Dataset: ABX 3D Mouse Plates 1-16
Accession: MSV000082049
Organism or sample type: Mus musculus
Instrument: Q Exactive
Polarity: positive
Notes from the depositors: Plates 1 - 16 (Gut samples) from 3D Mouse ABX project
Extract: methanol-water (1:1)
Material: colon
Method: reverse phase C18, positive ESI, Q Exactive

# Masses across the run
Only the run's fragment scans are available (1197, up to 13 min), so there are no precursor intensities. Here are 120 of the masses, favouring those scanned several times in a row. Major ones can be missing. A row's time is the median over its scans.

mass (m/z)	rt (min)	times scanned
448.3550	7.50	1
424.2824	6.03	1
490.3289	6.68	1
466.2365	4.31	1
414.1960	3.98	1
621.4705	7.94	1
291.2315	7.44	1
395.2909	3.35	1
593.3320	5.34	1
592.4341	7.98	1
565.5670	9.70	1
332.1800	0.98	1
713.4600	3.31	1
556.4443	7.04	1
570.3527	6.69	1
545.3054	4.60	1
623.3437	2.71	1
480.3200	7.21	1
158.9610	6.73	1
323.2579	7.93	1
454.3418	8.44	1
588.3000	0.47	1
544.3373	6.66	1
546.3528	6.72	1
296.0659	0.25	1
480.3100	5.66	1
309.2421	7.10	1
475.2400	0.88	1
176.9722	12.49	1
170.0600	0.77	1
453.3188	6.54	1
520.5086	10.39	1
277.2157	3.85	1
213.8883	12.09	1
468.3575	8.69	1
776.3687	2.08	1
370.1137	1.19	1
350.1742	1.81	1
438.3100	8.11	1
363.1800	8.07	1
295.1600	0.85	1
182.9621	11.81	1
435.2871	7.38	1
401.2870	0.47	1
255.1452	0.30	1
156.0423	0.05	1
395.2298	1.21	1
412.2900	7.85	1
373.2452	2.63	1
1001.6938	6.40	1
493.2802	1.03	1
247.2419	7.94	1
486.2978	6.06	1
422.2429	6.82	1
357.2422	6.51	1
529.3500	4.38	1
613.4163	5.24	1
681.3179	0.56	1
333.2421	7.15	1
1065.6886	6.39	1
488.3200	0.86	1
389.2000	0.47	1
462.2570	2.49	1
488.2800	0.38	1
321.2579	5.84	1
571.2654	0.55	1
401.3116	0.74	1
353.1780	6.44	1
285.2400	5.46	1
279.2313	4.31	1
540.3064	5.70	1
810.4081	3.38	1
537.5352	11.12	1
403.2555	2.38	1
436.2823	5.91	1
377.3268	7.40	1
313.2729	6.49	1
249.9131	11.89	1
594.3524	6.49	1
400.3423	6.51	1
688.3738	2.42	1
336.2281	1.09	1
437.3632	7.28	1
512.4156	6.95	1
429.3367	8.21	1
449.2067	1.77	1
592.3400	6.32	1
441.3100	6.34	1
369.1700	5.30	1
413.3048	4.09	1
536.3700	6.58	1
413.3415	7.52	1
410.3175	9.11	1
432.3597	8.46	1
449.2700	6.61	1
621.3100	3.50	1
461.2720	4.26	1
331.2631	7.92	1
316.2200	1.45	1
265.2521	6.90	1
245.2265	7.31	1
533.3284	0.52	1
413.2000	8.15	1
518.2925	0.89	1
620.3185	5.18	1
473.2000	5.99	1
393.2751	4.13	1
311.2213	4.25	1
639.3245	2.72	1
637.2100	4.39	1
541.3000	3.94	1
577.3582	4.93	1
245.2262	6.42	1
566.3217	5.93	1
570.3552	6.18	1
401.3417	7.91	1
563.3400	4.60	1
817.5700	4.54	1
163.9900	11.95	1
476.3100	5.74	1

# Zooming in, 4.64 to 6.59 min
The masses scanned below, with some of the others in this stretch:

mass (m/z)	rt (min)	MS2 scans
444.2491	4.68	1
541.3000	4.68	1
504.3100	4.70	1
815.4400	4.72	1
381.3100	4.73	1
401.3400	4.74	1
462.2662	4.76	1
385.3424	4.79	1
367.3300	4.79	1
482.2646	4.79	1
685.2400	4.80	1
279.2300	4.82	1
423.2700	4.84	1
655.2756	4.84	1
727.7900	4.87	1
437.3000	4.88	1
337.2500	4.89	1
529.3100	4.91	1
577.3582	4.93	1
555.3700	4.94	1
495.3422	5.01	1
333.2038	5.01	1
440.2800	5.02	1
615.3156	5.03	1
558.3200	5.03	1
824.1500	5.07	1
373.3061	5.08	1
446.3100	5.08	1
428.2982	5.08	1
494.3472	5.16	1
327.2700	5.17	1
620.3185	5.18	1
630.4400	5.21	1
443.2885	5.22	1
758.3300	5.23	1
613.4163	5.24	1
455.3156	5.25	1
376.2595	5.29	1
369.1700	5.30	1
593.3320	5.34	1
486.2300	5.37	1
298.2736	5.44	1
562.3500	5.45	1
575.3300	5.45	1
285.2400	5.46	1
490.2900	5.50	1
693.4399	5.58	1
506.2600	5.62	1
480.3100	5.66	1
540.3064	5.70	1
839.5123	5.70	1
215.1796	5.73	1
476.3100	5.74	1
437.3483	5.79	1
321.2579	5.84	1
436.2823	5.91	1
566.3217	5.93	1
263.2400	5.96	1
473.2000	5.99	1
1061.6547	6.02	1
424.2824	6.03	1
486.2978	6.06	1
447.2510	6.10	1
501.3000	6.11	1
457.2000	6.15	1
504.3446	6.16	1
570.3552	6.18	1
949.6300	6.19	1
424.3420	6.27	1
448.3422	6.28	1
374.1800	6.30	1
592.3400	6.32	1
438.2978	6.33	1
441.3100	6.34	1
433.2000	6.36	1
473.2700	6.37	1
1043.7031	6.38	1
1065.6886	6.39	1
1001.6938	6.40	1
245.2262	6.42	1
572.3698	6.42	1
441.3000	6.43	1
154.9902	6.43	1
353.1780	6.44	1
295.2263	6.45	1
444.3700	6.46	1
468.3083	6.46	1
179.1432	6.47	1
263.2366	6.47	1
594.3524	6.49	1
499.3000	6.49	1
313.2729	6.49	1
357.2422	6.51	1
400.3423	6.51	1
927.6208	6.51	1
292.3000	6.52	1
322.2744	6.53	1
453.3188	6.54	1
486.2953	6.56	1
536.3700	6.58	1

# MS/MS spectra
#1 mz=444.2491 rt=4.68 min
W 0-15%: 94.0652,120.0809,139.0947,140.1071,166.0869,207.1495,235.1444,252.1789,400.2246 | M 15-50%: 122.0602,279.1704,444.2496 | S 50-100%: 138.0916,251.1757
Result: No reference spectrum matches. Candidate ion formulas, none certain: C24H34N3O5+, score 0.73. If right, neutral C24H33N3O5, [M+H]+. Fragments with one fitting formula: 140.1071 C8H14NO+, 138.0916 C8H12NO+, 122.0602 C7H8NO+, 94.0652 C6H8N+.

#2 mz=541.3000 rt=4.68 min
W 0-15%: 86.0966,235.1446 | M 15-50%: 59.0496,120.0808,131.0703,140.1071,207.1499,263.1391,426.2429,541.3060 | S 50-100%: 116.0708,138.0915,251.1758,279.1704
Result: Ion C29H41N4O6+, likely [M+H]+ of C29H40N4O6; structure open.

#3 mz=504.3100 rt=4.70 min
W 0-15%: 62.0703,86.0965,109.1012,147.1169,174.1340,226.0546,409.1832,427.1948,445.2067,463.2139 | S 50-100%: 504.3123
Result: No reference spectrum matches. No confident formula. Fragments with one fitting formula: 147.1169 C11H15+, 109.1012 C8H13+, 86.0965 C5H12N+. Often a marker: 86.0965 (leucine or isoleucine immonium); isomers are possible.

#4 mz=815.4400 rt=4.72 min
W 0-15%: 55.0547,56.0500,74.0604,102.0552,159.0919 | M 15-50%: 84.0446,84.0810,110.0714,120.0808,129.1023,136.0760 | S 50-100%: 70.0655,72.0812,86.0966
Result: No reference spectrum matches. No confident formula. Fragments with one fitting formula: 120.0808 C8H10N+, 86.0966 C5H12N+, 84.0810 C5H10N+, 72.0812 C4H10N+, 70.0655 C4H8N+. Often a marker: 120.0808 (phenylalanine immonium), 86.0966 (leucine or isoleucine immonium), 84.0810 (lysine or pipecolate immonium); isomers are possible.

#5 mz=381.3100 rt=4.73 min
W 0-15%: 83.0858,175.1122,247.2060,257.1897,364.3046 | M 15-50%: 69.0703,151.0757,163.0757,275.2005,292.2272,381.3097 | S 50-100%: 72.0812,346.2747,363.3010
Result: Tentative composition C22H41N2O3+.

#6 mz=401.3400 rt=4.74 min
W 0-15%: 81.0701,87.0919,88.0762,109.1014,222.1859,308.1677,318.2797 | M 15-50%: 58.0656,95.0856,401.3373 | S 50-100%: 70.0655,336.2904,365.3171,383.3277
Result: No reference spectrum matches. No confident formula. Fragments with one fitting formula: 95.0856 C7H11+, 87.0919 C4H11N2+, 81.0701 C6H9+, 70.0655 C4H8N+, 58.0656 C3H8N+. Often a marker: 70.0655 (proline immonium); isomers are possible.

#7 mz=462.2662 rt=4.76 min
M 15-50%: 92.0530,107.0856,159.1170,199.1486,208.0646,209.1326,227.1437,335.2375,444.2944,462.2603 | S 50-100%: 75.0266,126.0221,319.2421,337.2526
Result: Tentative composition C26H40NO4S+. May be an in-source fragment.

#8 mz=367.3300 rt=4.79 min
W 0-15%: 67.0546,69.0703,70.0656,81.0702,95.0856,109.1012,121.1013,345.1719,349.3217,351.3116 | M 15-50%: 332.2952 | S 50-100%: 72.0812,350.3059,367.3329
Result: Assigned ions: 350.3059 C22H40NO2+, 332.2952 C22H38NO+, 95.0856 C7H11+, 72.0812 C4H10N+. A weak lead: FA 18:2;O amide of putrescine, C22H42N2O2, [M+H]+.

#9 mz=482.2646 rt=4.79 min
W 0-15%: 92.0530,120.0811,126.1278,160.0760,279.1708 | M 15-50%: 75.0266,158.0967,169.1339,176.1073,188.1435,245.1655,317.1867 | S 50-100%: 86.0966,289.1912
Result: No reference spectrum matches. Candidate ion formulas, none certain: C27H36N3O5+, score 0.40. Fragments with one fitting formula: 169.1339 C9H17N2O+, 158.0967 C11H12N+, 126.1278 C8H16N+, 120.0811 C8H10N+, 86.0966 C5H12N+.

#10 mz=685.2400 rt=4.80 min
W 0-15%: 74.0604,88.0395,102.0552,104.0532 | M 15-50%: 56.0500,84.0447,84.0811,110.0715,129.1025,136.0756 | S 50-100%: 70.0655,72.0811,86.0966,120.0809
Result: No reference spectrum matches. Candidate ion formulas, none certain: C25H41N4O18+, score 0.41; C37H37N2O11+, score 0.11. Fragments with one fitting formula: 120.0809 C8H10N+, 86.0966 C5H12N+, 84.0811 C5H10N+, 72.0811 C4H10N+, 70.0655 C4H8N+. Often a marker: 120.0809 (phenylalanine immonium), 86.0966 (leucine or isoleucine immonium), 84.0811 (lysine or pipecolate immonium); isomers are possible.

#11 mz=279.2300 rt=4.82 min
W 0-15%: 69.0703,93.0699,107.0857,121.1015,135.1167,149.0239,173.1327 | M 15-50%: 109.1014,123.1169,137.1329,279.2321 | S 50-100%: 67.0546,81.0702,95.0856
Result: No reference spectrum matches. No confident formula. Fragments with one fitting formula: 123.1169 C9H15+, 95.0856 C7H11+, 93.0699 C7H9+, 69.0703 C5H9+, 67.0546 C5H7+.

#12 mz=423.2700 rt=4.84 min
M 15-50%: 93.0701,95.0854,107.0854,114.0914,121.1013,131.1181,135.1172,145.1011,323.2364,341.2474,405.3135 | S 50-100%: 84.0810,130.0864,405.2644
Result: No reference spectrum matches. No confident formula. Fragments with one fitting formula: 130.0864 C6H12NO2+, 114.0914 C6H12NO+, 95.0854 C7H11+, 93.0701 C7H9+, 84.0810 C5H10N+. Often a marker: 84.0810 (lysine or pipecolate immonium); isomers are possible.

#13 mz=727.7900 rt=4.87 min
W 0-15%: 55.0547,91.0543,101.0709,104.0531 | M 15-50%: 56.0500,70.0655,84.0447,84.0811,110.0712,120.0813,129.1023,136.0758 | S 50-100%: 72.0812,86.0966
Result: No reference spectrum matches. No confident formula. Fragments with one fitting formula: 120.0813 C8H10N+, 86.0966 C5H12N+, 84.0811 C5H10N+, 72.0812 C4H10N+, 70.0655 C4H8N+. Often a marker: 120.0813 (phenylalanine immonium), 86.0966 (leucine or isoleucine immonium), 84.0811 (lysine or pipecolate immonium); isomers are possible.

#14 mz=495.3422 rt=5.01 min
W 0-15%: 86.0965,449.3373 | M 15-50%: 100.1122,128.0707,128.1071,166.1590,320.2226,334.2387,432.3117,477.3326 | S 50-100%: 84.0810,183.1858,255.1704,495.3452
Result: Ion formula C27H47N2O6+; adduct and structure open. Class: Carboxylic acids and derivatives.

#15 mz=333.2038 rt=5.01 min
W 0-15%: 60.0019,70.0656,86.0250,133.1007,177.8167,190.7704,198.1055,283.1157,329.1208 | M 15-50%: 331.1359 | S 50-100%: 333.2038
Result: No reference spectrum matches. No confident formula. Fragments with one fitting formula: 133.1007 C10H13+, 70.0656 C4H8N+.

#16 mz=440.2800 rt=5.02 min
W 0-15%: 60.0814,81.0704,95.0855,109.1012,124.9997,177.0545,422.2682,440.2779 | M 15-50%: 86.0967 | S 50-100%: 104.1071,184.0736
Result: Level 4: C27H37NO4 | [M+H]+.

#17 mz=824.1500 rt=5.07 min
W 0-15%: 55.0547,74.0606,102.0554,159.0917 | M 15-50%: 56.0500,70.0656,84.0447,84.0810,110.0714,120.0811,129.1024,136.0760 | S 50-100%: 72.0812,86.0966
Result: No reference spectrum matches. No confident formula. Fragments with one fitting formula: 120.0811 C8H10N+, 86.0966 C5H12N+, 84.0447 C4H6NO+, 72.0812 C4H10N+, 70.0656 C4H8N+. Often a marker: 120.0811 (phenylalanine immonium), 86.0966 (leucine or isoleucine immonium), 84.0447 (glutamate or glutamine fragment); isomers are possible.

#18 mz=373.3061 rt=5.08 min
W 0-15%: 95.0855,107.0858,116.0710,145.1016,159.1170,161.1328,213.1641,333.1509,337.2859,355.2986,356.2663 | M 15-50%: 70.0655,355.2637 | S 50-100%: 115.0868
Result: Assigned product ions: 337.2859 C20H37N2O2+, 116.0710 C5H10NO2+, 115.0868 C5H11N2O+, 70.0655 C4H8N+. Ion C20H41N2O4+, likely [M+H]+ of C20H40N2O4; structure open. Class: Carboxylic acids and derivatives.

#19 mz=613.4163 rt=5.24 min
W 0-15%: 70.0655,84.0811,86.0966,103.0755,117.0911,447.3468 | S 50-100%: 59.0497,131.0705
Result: Ion formula C30H61O12+; adduct and structure open. This ion alone may not settle the call.

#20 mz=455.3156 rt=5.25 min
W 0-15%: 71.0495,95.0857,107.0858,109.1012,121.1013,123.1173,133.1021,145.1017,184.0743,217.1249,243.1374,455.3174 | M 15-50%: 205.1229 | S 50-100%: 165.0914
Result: Ion formula C29H43O4+; adduct and structure open.
Chance of each structure: 13'-carboxy-alpha-tocotrienol, CC(=CCCC(C)=CCCC1(C)CCc2c(C)c(O)c(C)c(C)c2O1)CCC=C(C)C(=O)O as [M+H]+ 22%; COc1cc(C)c(OC)c(CC=C(C)CC(=O)C=C(C)CCC=C(C)CCC(O)C(C)(C)O)c1 as [M+H-H2O]+ 3%; none of these 75%

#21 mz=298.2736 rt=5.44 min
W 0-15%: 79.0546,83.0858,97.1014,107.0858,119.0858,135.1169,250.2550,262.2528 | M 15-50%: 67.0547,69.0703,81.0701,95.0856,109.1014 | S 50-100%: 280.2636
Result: Assigned ions: 280.2636 C18H34NO+, 95.0856 C7H11+, 81.0701 C6H9+. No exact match. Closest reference: SPB 17:1;O2 ([M+H]+ 286.2741), shifted by +12.0000 (+C). That gives C18H35NO2 ([M+H]+). The link is tentative.

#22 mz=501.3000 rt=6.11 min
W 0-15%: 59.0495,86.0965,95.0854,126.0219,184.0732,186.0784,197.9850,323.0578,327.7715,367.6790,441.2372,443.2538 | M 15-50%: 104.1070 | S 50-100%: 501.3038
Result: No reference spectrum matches. No confident formula. Fragments with one fitting formula: 104.1070 C5H14NO+, 95.0854 C7H11+, 86.0965 C5H12N+, 59.0495 C3H7O+. Often a marker: 104.1070 (choline); isomers are possible.

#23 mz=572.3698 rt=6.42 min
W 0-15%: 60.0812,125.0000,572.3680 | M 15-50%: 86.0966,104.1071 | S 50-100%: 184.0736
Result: Fragments: 184.0736 C5H15NO4P+, 104.1071 C5H14NO+, 86.0966 C5H12N+. lysophosphatidylcholine; LPC 22:4; C30H54NO7P; [M+H]+. Double-bond position and branching are not determined.

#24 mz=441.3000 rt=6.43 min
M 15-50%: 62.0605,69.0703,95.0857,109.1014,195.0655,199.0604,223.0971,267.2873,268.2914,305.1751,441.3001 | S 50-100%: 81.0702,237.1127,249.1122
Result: Ion C28H41O4+, likely [M+H]+ of C28H40O4; structure open. This scan alone may not settle the call.
Chance of each structure for C28H40O4 [M+H]+: CC(C)=CCCC(C)=CCC1(CC=C(C)C)C(=O)C(CC=C(C)C)=C(O)C(C(=O)O)=C1C 4%; CC(=O)C1=C(O)C2(CC=C(C)C)CC(CC=C(C)C)C(C)(C)C(CC=C(C)C)(C1=O)C2=O 3%; CC(C)=CCC(=O)C1=C(O)C2(C)CC(CC=C(C)C)C(C)(C)C(CC=C(C)C)(C1=O)C2=O 3%; CC(=O)c1c(O)cc(OCC=C(C)CCC=C(C)C)c(CC=C(C)CCC=C(C)C)c1O 3%; none of these 87%

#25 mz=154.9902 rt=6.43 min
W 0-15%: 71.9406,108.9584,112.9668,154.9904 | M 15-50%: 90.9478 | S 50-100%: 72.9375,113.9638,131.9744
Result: Reads as inorganic or metal-containing ion.

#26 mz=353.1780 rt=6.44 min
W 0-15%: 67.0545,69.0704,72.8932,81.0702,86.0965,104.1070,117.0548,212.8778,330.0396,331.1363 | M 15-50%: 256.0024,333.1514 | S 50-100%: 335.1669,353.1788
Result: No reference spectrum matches. No confident formula. Losses from the precursor: H2O to 335.1669. Fragments with one fitting formula: 117.0548 C5H9O3+, 104.1070 C5H14NO+, 86.0965 C5H12N+, 81.0702 C6H9+, 69.0704 C5H9+.

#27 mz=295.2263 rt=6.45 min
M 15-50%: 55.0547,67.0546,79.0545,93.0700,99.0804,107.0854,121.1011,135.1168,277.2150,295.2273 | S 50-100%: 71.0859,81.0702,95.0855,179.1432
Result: Peaks explained: 179.1432 C12H19O+, 71.0859 C5H11+. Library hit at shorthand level: FA 18:3;O | C18H30O3 | [M+H]+. Only the carbons, unsaturation and extra oxygens of the chain are known. (fatty acid)

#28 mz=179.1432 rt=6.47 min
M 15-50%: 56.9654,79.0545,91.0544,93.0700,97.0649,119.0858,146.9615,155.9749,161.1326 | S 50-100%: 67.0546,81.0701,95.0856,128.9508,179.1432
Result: Assigned ions: 119.0858 C9H11+, 95.0856 C7H11+, 91.0544 C7H7+, 81.0701 C6H9+, 79.0545 C6H7+, 67.0546 C5H7+. Ion formula C12H19O+; adduct and structure open.

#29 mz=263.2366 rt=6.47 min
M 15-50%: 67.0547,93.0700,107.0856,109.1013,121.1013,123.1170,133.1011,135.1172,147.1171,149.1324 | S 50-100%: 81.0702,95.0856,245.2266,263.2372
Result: Peaks explained: 245.2266 C18H29+, 121.1013 C9H13+, 109.1013 C8H13+, 95.0856 C7H11+, 81.0702 C6H9+, 67.0547 C5H7+. Ion formula C18H31O+; adduct and structure open. Class: Fatty Acyls.

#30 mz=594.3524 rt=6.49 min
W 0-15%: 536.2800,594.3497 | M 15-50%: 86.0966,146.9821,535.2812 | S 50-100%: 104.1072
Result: Appears at about the same time as scan 23, and together they fit one molecule, C30H54NO7P, as [M+H]+ there and [M+Na]+ here. Fragments: 535.2812 C27H45NaO7P+, 104.1072 C5H14NO+. A weak lead: LPC 22:4, C30H54NO7P, [M+Na]+.

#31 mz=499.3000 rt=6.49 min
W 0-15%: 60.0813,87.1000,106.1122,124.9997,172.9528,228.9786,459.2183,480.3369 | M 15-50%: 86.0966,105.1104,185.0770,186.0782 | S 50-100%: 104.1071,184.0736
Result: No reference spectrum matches. No confident formula. Fragments with one fitting formula: 104.1071 C5H14NO+, 86.0966 C5H12N+, 60.0813 C3H10N+. Often a marker: 104.1071 (choline); isomers are possible.

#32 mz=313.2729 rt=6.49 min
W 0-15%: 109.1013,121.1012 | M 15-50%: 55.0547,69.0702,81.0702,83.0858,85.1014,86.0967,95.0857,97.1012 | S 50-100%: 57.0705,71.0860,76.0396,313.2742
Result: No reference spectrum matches. No confident formula. Fragments with one fitting formula: 95.0857 C7H11+, 81.0702 C6H9+, 76.0396 C2H6NO2+, 71.0860 C5H11+, 57.0705 C4H9+.

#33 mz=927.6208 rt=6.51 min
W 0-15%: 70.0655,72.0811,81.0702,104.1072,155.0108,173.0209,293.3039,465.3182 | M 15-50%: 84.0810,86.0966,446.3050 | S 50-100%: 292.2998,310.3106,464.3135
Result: Tentative composition C46H93N2O12P2+.

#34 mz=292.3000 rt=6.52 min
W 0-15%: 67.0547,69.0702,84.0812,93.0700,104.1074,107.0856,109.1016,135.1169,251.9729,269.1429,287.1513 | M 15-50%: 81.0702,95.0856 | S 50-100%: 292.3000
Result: Peaks explained: 135.1169 C10H15+, 109.1016 C8H13+, 107.0856 C8H11+, 95.0856 C7H11+, 81.0702 C6H9+, 67.0547 C5H7+. Tentative composition C20H38N+.
Chance of each structure for C20H37N [M+H]+: N,N-dimethyloctadeca-9,12,15-trien-1-amine, CCC=CCC=CCC=CCCCCCCCCN(C)C 5%; CC(C)C1CCC2C(CCC3C(C)(CN)CCCC23C)C1 4%; 2,2,6,6-tetramethyl-4-undec-10-enylidenepiperidine, C=CCCCCCCCCC=C1CC(C)(C)NC(C)(C)C1 3%; none of these 88%

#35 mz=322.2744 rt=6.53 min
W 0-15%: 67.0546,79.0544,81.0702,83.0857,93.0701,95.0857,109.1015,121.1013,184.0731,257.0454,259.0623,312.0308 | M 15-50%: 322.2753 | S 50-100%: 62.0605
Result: Fragments: 95.0857 C7H11+, 81.0702 C6H9+, 62.0605 C2H8NO+. A weak lead: NAE 18:3, C20H35NO2, [M+H]+.

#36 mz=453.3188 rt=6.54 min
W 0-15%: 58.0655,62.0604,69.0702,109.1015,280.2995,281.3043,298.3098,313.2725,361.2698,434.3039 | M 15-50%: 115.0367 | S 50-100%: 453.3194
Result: Ion C24H46NaO6+, likely [M+Na]+ of C24H46O6; structure open. This scan alone may not settle the call.

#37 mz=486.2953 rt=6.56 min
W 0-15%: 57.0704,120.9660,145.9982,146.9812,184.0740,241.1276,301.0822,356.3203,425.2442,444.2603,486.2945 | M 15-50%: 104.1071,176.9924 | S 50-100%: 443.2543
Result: Probably LPE O-18:2, C23H46NO6P, as [M+Na]+.

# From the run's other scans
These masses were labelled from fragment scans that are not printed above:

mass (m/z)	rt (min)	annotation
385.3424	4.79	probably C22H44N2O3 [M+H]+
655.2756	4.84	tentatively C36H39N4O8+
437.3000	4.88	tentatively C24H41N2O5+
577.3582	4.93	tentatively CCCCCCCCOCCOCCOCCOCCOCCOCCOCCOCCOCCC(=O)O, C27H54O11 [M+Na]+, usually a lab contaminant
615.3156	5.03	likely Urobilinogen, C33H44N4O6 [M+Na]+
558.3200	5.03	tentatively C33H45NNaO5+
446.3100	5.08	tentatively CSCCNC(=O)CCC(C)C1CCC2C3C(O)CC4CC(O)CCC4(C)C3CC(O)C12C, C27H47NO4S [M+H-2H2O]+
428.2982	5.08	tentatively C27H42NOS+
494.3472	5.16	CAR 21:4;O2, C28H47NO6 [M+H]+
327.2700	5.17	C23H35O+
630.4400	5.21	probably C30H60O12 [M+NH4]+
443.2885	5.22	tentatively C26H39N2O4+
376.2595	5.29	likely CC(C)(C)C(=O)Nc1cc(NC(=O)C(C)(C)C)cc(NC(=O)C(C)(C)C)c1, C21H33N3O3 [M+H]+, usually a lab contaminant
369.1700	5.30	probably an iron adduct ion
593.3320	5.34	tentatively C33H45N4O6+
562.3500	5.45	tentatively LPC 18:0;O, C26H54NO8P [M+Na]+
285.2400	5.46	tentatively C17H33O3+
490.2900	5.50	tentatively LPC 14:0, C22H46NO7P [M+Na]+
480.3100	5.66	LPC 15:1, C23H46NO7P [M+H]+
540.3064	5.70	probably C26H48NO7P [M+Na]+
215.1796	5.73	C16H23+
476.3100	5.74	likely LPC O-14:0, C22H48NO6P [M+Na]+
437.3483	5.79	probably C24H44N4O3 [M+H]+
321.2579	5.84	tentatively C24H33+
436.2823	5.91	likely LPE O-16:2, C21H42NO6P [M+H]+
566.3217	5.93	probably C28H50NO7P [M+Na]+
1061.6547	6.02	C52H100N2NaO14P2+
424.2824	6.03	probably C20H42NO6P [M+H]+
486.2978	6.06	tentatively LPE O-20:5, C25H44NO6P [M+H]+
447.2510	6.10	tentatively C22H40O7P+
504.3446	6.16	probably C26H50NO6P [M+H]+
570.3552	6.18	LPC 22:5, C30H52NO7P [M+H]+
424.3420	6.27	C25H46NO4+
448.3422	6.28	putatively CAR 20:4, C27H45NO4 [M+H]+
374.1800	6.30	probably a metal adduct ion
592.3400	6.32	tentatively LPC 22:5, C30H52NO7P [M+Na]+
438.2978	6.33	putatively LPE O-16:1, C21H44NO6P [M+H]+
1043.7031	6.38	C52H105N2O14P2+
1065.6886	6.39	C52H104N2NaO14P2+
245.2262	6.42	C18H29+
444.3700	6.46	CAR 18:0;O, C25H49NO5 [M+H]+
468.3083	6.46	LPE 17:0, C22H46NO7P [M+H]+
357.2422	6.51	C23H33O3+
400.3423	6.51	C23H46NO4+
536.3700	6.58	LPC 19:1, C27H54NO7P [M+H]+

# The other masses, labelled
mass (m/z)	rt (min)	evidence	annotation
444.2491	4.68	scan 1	not assigned
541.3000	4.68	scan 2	probably C29H40N4O6 [M+H]+
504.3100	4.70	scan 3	not assigned
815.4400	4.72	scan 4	not assigned
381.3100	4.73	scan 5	tentatively C22H41N2O3+
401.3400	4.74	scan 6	not assigned
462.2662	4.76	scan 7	tentatively C26H40NO4S+
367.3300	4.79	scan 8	tentatively FA 18:2;O amide of putrescine, C22H42N2O2 [M+H]+
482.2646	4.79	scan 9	not assigned
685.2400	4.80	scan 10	not assigned
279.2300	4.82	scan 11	not assigned
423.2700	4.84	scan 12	not assigned
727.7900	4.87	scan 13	not assigned
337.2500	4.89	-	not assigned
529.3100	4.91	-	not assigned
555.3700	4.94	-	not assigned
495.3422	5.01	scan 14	C27H47N2O6+
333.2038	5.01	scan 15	not assigned
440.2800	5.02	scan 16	probably C27H37NO4 [M+H]+
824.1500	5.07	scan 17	not assigned
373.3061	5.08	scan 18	probably C20H40N2O4 [M+H]+
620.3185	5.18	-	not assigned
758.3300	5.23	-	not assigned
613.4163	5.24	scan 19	probably C30H61O12+
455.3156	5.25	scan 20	C29H43O4+
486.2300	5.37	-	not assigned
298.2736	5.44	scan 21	probably C18H35NO2 [M+H]+
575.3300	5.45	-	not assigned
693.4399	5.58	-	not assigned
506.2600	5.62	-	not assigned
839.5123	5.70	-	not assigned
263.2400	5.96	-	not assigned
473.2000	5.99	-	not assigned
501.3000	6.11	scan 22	not assigned
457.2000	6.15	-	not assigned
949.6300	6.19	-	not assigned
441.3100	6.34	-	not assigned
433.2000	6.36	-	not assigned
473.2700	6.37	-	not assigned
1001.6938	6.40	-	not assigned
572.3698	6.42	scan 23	LPC 22:4, C30H54NO7P [M+H]+
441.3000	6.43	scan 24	probably C28H40O4 [M+H]+
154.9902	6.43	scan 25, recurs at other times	probably an inorganic or metal-containing ion (perhaps background, or a peak's tail)
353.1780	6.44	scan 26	not assigned
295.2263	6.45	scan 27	putatively FA 18:3;O, C18H30O3 [M+H]+
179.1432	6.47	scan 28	C12H19O+
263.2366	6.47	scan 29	C18H31O+
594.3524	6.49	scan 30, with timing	probably [M+Na]+ of the molecule that gives 572.3698 (LPC 22:4)
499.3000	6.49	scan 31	not assigned
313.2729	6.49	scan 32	not assigned
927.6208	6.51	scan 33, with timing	probably [2M+H]+ of the molecule that gives 486.2953 (likely LPE O-18:2)
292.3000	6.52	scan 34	tentatively C20H38N+
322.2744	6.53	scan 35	tentatively NAE 18:3, C20H35NO2 [M+H]+
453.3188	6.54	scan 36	probably C24H46O6 [M+Na]+
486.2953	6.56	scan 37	likely LPE O-18:2, C23H46NO6P [M+Na]+

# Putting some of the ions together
- At 6.42 min, 2 masses probably come from one molecule, LPC 22:4 (C30H54NO7P): 572.3698 [M+H]+ and 594.3524 [M+Na]+.
- At 6.56 min, 2 masses probably come from one molecule, likely LPE O-18:2 (C23H46NO6P): 486.2953 [M+Na]+ and 927.6208 [2M+H]+.